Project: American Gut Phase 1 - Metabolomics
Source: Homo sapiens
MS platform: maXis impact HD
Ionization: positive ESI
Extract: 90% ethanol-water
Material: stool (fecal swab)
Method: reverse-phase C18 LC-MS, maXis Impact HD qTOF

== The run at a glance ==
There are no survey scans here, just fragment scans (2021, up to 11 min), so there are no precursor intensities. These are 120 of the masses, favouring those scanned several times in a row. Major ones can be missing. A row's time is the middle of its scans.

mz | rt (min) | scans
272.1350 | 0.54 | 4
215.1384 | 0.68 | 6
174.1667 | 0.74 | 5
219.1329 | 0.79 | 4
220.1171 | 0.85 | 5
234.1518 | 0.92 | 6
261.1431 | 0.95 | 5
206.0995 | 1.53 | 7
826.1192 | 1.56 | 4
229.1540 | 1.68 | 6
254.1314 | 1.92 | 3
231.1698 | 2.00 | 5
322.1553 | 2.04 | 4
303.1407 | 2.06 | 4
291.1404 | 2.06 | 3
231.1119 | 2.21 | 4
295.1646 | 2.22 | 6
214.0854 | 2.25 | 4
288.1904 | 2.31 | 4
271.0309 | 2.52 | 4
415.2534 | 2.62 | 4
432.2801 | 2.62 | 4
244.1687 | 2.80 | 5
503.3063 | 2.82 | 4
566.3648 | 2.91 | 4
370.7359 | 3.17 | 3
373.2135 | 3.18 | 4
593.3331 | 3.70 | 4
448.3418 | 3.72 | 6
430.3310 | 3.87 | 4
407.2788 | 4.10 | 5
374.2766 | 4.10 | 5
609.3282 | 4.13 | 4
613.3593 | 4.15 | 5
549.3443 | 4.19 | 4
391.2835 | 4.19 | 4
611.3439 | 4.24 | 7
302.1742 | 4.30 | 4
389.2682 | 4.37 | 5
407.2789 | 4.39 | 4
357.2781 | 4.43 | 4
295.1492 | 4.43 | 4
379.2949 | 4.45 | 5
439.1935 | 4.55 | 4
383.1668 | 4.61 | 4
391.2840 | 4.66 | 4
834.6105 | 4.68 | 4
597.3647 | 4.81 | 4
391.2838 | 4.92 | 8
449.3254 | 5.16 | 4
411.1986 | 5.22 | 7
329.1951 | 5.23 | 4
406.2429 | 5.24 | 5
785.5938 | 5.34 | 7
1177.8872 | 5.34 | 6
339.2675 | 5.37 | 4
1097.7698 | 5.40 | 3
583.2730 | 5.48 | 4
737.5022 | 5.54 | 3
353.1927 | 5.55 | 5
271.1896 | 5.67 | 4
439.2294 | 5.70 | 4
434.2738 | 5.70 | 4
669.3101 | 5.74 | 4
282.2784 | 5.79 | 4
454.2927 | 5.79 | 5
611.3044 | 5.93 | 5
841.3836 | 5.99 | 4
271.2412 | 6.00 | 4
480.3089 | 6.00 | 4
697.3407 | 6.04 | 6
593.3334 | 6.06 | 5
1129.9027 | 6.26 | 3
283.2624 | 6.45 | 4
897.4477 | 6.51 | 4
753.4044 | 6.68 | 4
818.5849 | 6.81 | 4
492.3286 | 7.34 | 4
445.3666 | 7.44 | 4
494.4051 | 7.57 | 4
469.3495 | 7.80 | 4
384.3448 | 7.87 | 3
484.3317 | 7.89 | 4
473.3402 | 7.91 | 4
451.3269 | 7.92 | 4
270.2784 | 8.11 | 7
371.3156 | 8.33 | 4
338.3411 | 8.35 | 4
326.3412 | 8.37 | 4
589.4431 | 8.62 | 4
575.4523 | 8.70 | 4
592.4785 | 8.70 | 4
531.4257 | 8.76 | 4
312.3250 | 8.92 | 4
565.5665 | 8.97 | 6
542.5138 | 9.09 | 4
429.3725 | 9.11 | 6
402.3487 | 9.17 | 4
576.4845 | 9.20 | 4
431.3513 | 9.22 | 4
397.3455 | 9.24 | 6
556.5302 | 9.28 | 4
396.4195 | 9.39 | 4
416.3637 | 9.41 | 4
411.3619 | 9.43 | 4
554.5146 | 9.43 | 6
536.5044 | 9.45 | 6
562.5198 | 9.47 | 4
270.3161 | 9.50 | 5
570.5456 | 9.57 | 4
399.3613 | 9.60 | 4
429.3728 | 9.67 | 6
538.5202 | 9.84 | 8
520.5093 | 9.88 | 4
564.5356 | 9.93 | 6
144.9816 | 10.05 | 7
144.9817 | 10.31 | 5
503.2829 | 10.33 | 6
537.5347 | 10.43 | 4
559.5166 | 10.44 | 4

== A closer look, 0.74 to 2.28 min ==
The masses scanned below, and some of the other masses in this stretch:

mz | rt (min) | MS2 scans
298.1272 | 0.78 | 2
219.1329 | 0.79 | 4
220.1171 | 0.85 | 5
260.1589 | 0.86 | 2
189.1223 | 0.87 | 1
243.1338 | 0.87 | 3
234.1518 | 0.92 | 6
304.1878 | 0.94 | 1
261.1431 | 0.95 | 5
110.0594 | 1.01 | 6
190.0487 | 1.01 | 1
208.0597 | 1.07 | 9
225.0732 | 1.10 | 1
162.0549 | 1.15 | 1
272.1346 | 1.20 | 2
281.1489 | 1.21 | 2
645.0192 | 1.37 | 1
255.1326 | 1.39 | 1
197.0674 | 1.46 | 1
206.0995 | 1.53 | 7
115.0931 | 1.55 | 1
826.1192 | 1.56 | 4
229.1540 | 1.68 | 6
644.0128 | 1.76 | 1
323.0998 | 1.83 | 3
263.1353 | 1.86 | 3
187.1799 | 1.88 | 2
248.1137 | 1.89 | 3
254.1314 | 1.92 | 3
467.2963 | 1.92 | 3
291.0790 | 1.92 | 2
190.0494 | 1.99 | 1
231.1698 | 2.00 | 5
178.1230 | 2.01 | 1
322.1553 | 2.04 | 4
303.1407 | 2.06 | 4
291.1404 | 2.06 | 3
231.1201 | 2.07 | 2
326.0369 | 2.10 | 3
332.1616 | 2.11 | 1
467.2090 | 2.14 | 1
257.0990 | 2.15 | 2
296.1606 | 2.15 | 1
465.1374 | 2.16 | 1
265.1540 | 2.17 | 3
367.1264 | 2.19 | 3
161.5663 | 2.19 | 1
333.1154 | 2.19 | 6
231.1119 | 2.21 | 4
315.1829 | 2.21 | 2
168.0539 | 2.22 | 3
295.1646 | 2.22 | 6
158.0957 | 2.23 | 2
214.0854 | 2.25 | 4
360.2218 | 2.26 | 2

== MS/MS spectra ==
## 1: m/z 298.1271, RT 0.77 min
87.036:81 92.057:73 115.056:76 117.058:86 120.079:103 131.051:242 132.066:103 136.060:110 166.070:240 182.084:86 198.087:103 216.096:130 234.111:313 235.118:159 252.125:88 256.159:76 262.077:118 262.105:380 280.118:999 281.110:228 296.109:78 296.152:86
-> Composition C14H20NO6+; not identified further. Confidence 0.94.
Annotated peaks: 120.079 C8H10N+ (loss of C6H10O6); 132.066 C5H10NO3+ (loss of C9H10O3); 136.060 C4H10NO4+ (loss of C10H10O2); 166.070 C5H12NO5+ (loss of C9H8O); 234.111 C13H16NO3+ (loss of CH2O2 + H2O); 262.105 C14H16NO4+ (loss of 2 H2O); 280.118 C14H18NO5+ (loss of H2O)

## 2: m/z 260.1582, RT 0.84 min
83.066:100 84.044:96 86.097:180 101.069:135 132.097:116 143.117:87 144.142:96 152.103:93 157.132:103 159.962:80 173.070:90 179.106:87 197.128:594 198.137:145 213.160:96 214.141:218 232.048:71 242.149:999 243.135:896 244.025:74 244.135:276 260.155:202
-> Likely formula C11H21N3O4 ([M+H]+, ion C11H22N3O4+). Confidence 0.82. Likely class: Carboxylic acids and derivatives.
Annotated peaks: 84.044 C4H6NO+ (loss of C7H16N2O3); 86.097 C5H12N+ (loss of C6H10N2O4); 143.117 C7H15N2O+ (loss of C4H7NO3); 152.103 C4H14N3O3+ (loss of C7H8O); 157.132 C8H17N2O+ (loss of C3H5NO3); 197.128 C10H17N2O2+ (loss of CH5NO2); 242.149 C11H20N3O3+ (loss of H2O); 243.135 C11H19N2O4+ (loss of NH3)

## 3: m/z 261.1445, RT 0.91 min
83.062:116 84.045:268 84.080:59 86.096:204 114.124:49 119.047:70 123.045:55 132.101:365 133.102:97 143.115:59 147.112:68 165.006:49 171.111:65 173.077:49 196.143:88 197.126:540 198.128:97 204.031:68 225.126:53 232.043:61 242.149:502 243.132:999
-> Likely formula C11H20N2O5 ([M+H]+, ion C11H21N2O5+). Confidence 0.95. Likely class: Carboxylic acids and derivatives.
Chance of each structure for C11H20N2O5 [M+H]+: Glu-Leu, CC(C)CC(NC(=O)C(N)CCC(=O)O)C(=O)O 17%; glutamylisoleucine, CCC(C)C(NC(=O)C(N)CCC(=O)O)C(=O)O 14%; gamma-Glutamylleucine, CC(C)CC(NC(=O)CCC(N)C(=O)O)C(=O)O 5%; something else 64%
Annotated peaks: 84.045 C4H6NO+ (loss of C7H15NO4); 84.080 C5H10N+ (loss of C6H11NO5); 86.096 C5H12N+ (loss of C6H9NO5); 123.045 C7H7O2+; 132.101 C6H14NO2+ (loss of C5H7NO3); 147.112 C6H15N2O2+ (loss of C5H6O3); 171.111 C8H15N2O2+ (loss of C3H6O3); 243.132 C11H19N2O4+ (loss of H2O)

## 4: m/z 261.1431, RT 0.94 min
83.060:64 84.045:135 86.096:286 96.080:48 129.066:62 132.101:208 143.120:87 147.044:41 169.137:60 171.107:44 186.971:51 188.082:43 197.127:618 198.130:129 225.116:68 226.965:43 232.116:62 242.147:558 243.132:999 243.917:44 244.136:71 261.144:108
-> Likely formula C11H20N2O5 ([M+H]+, ion C11H21N2O5+). Confidence 0.96. Likely class: Carboxylic acids and derivatives.
Chance of each structure for C11H20N2O5 [M+H]+: Glu-Leu, CC(C)CC(NC(=O)C(N)CCC(=O)O)C(=O)O 17%; glutamylisoleucine, CCC(C)C(NC(=O)C(N)CCC(=O)O)C(=O)O 14%; gamma-Glutamylleucine, CC(C)CC(NC(=O)CCC(N)C(=O)O)C(=O)O 5%; something else 64%
Annotated peaks: 83.060 C4H7N2+ (loss of C7H14O5); 84.045 C4H6NO+ (loss of C7H15NO4); 86.096 C5H12N+ (loss of C6H9NO5); 96.080 C6H10N+ (loss of C5H11NO5); 129.066 C5H9N2O2+ (loss of C6H12O3); 132.101 C6H14NO2+ (loss of C5H7NO3); 147.044 C9H7O2+; 197.127 C10H17N2O2+ (loss of CH2O2 + H2O); 232.116 C10H18NO5+ (loss of CH3N); 243.132 C11H19N2O4+ (loss of H2O); 261.144 C11H21N2O5+ precursor

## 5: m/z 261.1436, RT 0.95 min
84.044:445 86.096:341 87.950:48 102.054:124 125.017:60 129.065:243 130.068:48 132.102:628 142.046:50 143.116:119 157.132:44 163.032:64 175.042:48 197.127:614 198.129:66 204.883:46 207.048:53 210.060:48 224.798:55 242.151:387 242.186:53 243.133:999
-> Tentative: gamma-Glutamylleucine (C11H20N2O5, [M+H]+), C(N)(CCC(=O)NC(CC(C)C)C(=O)O)C(=O)O, or a close isomer. (Organic acids and derivatives / Carboxylic acids and derivatives).
Annotated peaks: 84.044 C4H6NO+ (loss of C7H15NO4); 86.096 C5H12N+ (loss of C6H9NO5); 132.102 C6H14NO2+ (loss of C5H7NO3); 197.127 C10H17N2O2+ (loss of CH2O2 + H2O); 243.133 C11H19N2O4+ (loss of H2O)

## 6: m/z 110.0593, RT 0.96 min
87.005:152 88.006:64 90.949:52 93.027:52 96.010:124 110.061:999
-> Ion formula probably C6H8NO+.

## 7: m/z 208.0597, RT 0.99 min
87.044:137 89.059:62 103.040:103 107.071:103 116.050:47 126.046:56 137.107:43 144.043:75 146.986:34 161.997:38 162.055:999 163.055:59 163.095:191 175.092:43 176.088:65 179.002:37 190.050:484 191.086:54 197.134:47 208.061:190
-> Likely formula C10H9NO4 ([M+H]+, ion C10H10NO4+). Confidence 0.96.
Chance of each structure for C10H9NO4 [M+H]+: 2-(6-hydroxy-2-oxo-1,3-dihydroindol-3-yl)acetic acid, O=C(O)CC1C(=O)Nc2cc(O)ccc21 12%; 2-(7-hydroxy-2-oxo-1,3-dihydroindol-3-yl)acetic acid, O=C(O)CC1C(=O)Nc2c(O)cccc21 6%; 2-(5-hydroxy-2-oxo-1,3-dihydroindol-3-yl)acetic acid, O=C(O)CC1C(=O)Nc2ccc(O)cc21 (in silico) 5%; something else 77%
Annotated peaks: 87.044 C4H7O2+ (loss of C6H3NO2); 103.040 C4H7O3+ (loss of C6H3NO); 116.050 C8H6N+ (loss of C2H4O4); 144.043 C9H6NO+ (loss of CH2O2 + H2O); 162.055 C9H8NO2+ (loss of CH2O2); 190.050 C10H8NO3+ (loss of H2O); 208.061 C10H10NO4+ precursor

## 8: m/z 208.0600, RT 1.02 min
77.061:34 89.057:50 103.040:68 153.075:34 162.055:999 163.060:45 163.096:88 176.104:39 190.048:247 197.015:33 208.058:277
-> Likely formula C10H9NO4 ([M+H]+, ion C10H10NO4+). Confidence 0.97.
Chance of each structure for C10H9NO4 [M+H]+: 2-(6-hydroxy-2-oxo-1,3-dihydroindol-3-yl)acetic acid, O=C(O)CC1C(=O)Nc2cc(O)ccc21 12%; 2-(7-hydroxy-2-oxo-1,3-dihydroindol-3-yl)acetic acid, O=C(O)CC1C(=O)Nc2c(O)cccc21 6%; 2-(5-hydroxy-2-oxo-1,3-dihydroindol-3-yl)acetic acid, O=C(O)CC1C(=O)Nc2ccc(O)cc21 (in silico) 5%; something else 77%
Annotated peaks: 103.040 C4H7O3+ (loss of C6H3NO); 162.055 C9H8NO2+ (loss of CH2O2); 190.048 C10H8NO3+ (loss of H2O); 208.058 C10H10NO4+ precursor

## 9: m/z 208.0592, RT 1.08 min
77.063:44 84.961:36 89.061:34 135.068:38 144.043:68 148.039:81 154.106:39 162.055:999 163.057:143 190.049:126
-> Likely formula C10H9NO4 ([M+H]+, ion C10H10NO4+). Confidence 0.96.
Chance of each structure for C10H9NO4 [M+H]+: 2-(6-hydroxy-2-oxo-1,3-dihydroindol-3-yl)acetic acid, O=C(O)CC1C(=O)Nc2cc(O)ccc21 8%; 2-(7-hydroxy-2-oxo-1,3-dihydroindol-3-yl)acetic acid, O=C(O)CC1C(=O)Nc2c(O)cccc21 7%; 2-(5-hydroxy-2-oxo-1,3-dihydroindol-3-yl)acetic acid, O=C(O)CC1C(=O)Nc2ccc(O)cc21 (in silico) 5%; something else 80%
Annotated peaks: 144.043 C9H6NO+ (loss of CH2O2 + H2O); 148.039 C8H6NO2+ (loss of C2H4O2); 162.055 C9H8NO2+ (loss of CH2O2); 190.049 C10H8NO3+ (loss of H2O)

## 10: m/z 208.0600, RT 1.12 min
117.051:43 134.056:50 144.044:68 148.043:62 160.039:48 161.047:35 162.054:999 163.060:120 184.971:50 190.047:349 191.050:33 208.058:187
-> Likely formula C10H9NO4 ([M+H]+, ion C10H10NO4+). Confidence 0.97.
Chance of each structure for C10H9NO4 [M+H]+: 2-(6-hydroxy-2-oxo-1,3-dihydroindol-3-yl)acetic acid, O=C(O)CC1C(=O)Nc2cc(O)ccc21 8%; 2-(7-hydroxy-2-oxo-1,3-dihydroindol-3-yl)acetic acid, O=C(O)CC1C(=O)Nc2c(O)cccc21 7%; 2-(5-hydroxy-2-oxo-1,3-dihydroindol-3-yl)acetic acid, O=C(O)CC1C(=O)Nc2ccc(O)cc21 (in silico) 5%; something else 80%
Annotated peaks: 144.044 C9H6NO+ (loss of CH2O2 + H2O); 160.039 C9H6NO2+ (loss of CH4O2); 162.054 C9H8NO2+ (loss of CH2O2); 208.058 C10H10NO4+ precursor

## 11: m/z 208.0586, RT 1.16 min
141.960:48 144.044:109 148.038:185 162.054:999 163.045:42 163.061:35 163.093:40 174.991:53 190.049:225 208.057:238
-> Likely formula C10H9NO4 ([M+H]+, ion C10H10NO4+). Confidence 0.96.
Chance of each structure for C10H9NO4 [M+H]+: 2-(6-hydroxy-2-oxo-1,3-dihydroindol-3-yl)acetic acid, O=C(O)CC1C(=O)Nc2cc(O)ccc21 8%; 2-(7-hydroxy-2-oxo-1,3-dihydroindol-3-yl)acetic acid, O=C(O)CC1C(=O)Nc2c(O)cccc21 7%; 2-(5-hydroxy-2-oxo-1,3-dihydroindol-3-yl)acetic acid, O=C(O)CC1C(=O)Nc2ccc(O)cc21 (in silico) 5%; something else 80%
Annotated peaks: 144.044 C9H6NO+ (loss of CH2O2 + H2O); 148.038 C8H6NO2+ (loss of C2H4O2); 162.054 C9H8NO2+ (loss of CH2O2); 190.049 C10H8NO3+ (loss of H2O); 208.057 C10H10NO4+ precursor

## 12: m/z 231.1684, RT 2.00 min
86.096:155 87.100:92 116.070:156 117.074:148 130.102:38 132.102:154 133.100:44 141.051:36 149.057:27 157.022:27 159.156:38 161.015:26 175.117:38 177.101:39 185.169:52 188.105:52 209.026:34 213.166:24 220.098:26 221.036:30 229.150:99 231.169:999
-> Composition C11H23N2O3+; not identified further. This scan alone may not settle the call.

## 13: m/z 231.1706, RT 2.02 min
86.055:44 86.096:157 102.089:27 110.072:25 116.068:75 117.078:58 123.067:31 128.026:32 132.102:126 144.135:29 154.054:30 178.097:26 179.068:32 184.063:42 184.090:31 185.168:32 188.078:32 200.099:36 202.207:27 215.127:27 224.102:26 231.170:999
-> Likely formula C11H22N2O3 ([M+H]+, ion C11H23N2O3+).

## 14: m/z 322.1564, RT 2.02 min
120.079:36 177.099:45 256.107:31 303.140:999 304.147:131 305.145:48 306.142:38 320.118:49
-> Ion formula probably C19H20N3O2+. This scan alone may not settle the call.

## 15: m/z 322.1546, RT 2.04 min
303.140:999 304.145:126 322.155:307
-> Ion formula probably C19H20N3O2+. This scan alone may not settle the call.

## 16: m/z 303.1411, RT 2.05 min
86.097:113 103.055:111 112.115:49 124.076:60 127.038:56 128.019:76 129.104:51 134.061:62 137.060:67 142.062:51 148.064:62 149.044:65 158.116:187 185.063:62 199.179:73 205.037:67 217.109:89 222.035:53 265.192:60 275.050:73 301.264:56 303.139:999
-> Fragments with one fitting formula: 103.055 C8H7+, 86.097 C5H12N+. Often a marker: 86.097 (leucine or isoleucine immonium); isomers are possible.

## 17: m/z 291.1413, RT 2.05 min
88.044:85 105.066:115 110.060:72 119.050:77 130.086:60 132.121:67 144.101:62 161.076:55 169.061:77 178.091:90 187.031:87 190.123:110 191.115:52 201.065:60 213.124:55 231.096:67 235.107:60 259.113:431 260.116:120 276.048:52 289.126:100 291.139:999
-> Ion formula probably C16H20NO4+. The selected precursor is its M+1 isotope peak.

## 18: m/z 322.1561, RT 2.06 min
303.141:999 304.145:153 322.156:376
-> Ion formula probably C19H20N3O2+. This scan alone may not settle the call.

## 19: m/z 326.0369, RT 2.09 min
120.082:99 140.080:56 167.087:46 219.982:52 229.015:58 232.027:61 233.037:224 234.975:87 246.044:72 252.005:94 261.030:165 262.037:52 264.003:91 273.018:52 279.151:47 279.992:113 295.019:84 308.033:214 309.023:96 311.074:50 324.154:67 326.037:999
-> Ion formula probably C11H12N5O3S2+. Confidence 0.58.
Chance of each structure for C11H11N5O3S2 [M+H]+: Urothion, CSc1c(C(O)CO)sc2nc3nc(N)[nH]c(=O)c3nc12 39%; something else 61%
Annotated peaks: 120.082 C8H10N+; 232.027 C9H6N5OS+ (loss of C2H6O2S); 246.044 C10H8N5OS+ (loss of CH4O2S); 262.037 C10H8N5O2S+ (loss of CH4OS); 279.992 C9H6N5O2S2+ (loss of C2H6O); 326.037 C11H12N5O3S2+ precursor

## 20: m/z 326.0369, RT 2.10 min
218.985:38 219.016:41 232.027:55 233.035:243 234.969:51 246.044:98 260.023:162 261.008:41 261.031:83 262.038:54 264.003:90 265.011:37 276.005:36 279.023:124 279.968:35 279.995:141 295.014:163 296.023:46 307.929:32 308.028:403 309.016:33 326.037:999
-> [M+H]+ of C11H11N5O3S2, probably Urothion, CSc1c(C(O)CO)sc2nc3nc(N)[nH]c(=O)c3nc12. Confidence 0.73.
Chance of each structure for C11H11N5O3S2 [M+H]+: Urothion, CSc1c(C(O)CO)sc2nc3nc(N)[nH]c(=O)c3nc12 73%; something else 27%
Annotated peaks: 232.027 C9H6N5OS+ (loss of C2H6O2S); 246.044 C10H8N5OS+ (loss of CH4O2S); 260.023 C10H6N5O2S+; 262.038 C10H8N5O2S+ (loss of CH4OS); 279.995 C9H6N5O2S2+ (loss of C2H6O); 308.028 C11H10N5O2S2+ (loss of H2O); 326.037 C11H12N5O3S2+ precursor

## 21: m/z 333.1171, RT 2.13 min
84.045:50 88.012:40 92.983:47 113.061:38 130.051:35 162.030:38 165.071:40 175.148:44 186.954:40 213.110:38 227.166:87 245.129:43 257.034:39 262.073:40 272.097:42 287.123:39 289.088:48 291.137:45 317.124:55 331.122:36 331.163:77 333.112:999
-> Ion formula probably C12H22NaO9+. This scan alone may not settle the call.

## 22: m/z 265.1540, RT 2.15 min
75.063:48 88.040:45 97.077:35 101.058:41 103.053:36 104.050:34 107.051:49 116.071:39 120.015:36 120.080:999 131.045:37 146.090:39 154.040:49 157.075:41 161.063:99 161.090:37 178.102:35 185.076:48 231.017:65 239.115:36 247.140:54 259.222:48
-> Likely formula C14H20N2O3 ([M+H]+, ion C14H21N2O3+). Confidence 0.87. Likely class: Carboxylic acids and derivatives.
Annotated peaks: 88.040 C3H6NO2+ (loss of C11H15NO); 101.058 C5H9O2+ (loss of C9H12N2O); 120.080 C8H10N+ (loss of C6H11NO3)

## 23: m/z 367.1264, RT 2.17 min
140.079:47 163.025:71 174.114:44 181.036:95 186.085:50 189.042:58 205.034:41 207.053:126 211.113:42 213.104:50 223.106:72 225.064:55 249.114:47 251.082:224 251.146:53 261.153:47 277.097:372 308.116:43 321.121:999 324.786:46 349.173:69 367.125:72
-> Ion formula probably C20H19N2O5+. This scan alone may not settle the call. Confidence 0.80.
Annotated peaks: 207.053 C13H7N2O+ (loss of C7H12O4); 211.113 C15H15O+ (loss of C5H4N2O4); 225.064 C13H9N2O2+ (loss of C7H10O3); 251.082 C15H11N2O2+ (loss of C5H8O3); 277.097 C17H13N2O2+ (loss of C3H6O3); 321.121 C19H17N2O3+ (loss of CH2O2); 367.125 C20H19N2O5+ precursor

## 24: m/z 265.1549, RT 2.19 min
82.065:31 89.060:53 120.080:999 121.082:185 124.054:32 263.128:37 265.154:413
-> Tentatively Phenylalanylvaline, CC(C)C(NC(=O)C(N)Cc1ccccc1)C(=O)O or a related isomer (C14H20N2O3, [M+H]+). Confidence 0.56.
Chance of each structure for C14H20N2O3 [M+H]+: Phenylalanylvaline, CC(C)C(NC(=O)C(N)Cc1ccccc1)C(=O)O 23%; something else 77%
Annotated peaks: 120.080 C8H10N+ (loss of C6H11NO3); 265.154 C14H21N2O3+ precursor

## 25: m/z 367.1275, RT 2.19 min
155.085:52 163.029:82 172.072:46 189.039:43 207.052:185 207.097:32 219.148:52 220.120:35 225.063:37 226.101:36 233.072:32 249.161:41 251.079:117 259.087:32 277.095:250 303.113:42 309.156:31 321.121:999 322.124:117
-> Ion formula probably C20H19N2O5+. This scan alone may not settle the call. Confidence 0.80.
Annotated peaks: 155.085 C12H11+; 251.079 C15H11N2O2+ (loss of C5H8O3); 277.095 C17H13N2O2+ (loss of C3H6O3); 303.113 C19H15N2O2+ (loss of CH2O2 + H2O); 321.121 C19H17N2O3+ (loss of CH2O2)

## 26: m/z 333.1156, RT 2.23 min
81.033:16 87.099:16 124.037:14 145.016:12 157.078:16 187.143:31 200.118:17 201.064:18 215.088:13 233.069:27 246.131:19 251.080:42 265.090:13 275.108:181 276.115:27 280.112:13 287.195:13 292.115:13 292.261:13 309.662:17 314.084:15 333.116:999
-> Ion formula probably C12H22NaO9+. This scan alone may not settle the call. Confidence 0.87.
Annotated peaks: 81.033 C5H5O+; 215.088 C8H16NaO5+ (loss of C4H6O4); 275.108 C10H20NaO7+ (loss of C2H2O2); 333.116 C12H22NaO9+ precursor

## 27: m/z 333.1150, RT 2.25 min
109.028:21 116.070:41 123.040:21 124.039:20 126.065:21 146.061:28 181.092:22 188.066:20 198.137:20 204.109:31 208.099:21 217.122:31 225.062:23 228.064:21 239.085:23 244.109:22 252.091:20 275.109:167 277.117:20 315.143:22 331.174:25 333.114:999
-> Ion formula probably C12H22NaO9+. This scan alone may not settle the call.

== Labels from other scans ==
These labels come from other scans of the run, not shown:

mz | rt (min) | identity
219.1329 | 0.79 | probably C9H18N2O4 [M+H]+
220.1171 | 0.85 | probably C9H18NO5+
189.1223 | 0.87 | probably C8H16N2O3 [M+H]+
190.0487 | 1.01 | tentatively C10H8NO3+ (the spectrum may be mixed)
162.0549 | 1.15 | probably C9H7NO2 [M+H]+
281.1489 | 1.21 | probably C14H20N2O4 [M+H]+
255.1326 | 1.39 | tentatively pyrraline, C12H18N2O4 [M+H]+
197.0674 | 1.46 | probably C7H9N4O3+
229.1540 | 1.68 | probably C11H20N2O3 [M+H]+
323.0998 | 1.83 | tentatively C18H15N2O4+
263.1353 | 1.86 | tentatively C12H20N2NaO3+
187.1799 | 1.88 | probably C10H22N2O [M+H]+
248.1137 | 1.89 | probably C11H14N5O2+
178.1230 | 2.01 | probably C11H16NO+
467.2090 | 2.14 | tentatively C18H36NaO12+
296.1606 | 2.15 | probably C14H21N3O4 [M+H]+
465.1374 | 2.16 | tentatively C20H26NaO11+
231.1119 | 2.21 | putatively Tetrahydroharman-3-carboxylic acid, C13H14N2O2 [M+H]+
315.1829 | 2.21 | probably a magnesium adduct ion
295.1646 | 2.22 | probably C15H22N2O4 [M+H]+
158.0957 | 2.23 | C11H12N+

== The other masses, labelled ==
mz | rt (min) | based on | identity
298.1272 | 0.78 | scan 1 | C14H20NO6+
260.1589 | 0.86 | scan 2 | probably C11H21N3O4 [M+H]+
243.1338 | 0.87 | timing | probably [M+H-NH3]+ of the molecule that gives 260.1589 (C11H21N3O4)
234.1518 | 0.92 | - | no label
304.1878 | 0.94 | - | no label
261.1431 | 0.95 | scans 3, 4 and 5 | tentatively gamma-Glutamylleucine or an isomer, C11H20N2O5 [M+H]+
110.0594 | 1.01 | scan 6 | tentatively C6H8NO+
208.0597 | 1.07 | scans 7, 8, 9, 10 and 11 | probably C10H9NO4 [M+H]+
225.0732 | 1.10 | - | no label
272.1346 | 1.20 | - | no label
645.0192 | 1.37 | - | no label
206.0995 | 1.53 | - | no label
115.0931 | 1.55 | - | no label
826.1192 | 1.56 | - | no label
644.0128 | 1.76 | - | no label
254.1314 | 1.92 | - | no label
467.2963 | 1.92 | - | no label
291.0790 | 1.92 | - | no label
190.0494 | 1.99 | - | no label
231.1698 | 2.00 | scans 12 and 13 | probably C11H22N2O3 [M+H]+
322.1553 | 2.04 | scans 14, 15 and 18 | tentatively C19H20N3O2+
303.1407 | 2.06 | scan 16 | no label
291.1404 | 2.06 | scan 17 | perhaps an isotope peak of C16H20NO4+
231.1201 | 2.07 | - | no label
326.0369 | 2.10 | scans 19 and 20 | likely Urothion, C11H11N5O3S2 [M+H]+
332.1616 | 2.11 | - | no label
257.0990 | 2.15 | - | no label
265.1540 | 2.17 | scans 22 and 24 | tentatively Phenylalanylvaline or an isomer, C14H20N2O3 [M+H]+
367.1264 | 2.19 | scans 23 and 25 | tentatively C20H19N2O5+
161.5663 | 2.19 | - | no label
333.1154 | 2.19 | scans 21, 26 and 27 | tentatively C12H22NaO9+
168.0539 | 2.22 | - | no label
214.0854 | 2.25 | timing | probably [M+H-NH3]+ of the molecule that gives 231.1119 (putatively Tetrahydroharman-3-carboxylic acid)
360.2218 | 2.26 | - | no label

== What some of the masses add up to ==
- At 0.86 min, 2 masses probably come from one molecule, C11H21N3O4: 260.1589 [M+H]+ and 243.1338 [M+H-NH3]+.
- At 2.21 min, 2 masses probably come from one molecule, putatively Tetrahydroharman-3-carboxylic acid (C13H14N2O2): 231.1119 [M+H]+ and 214.0854 [M+H-NH3]+.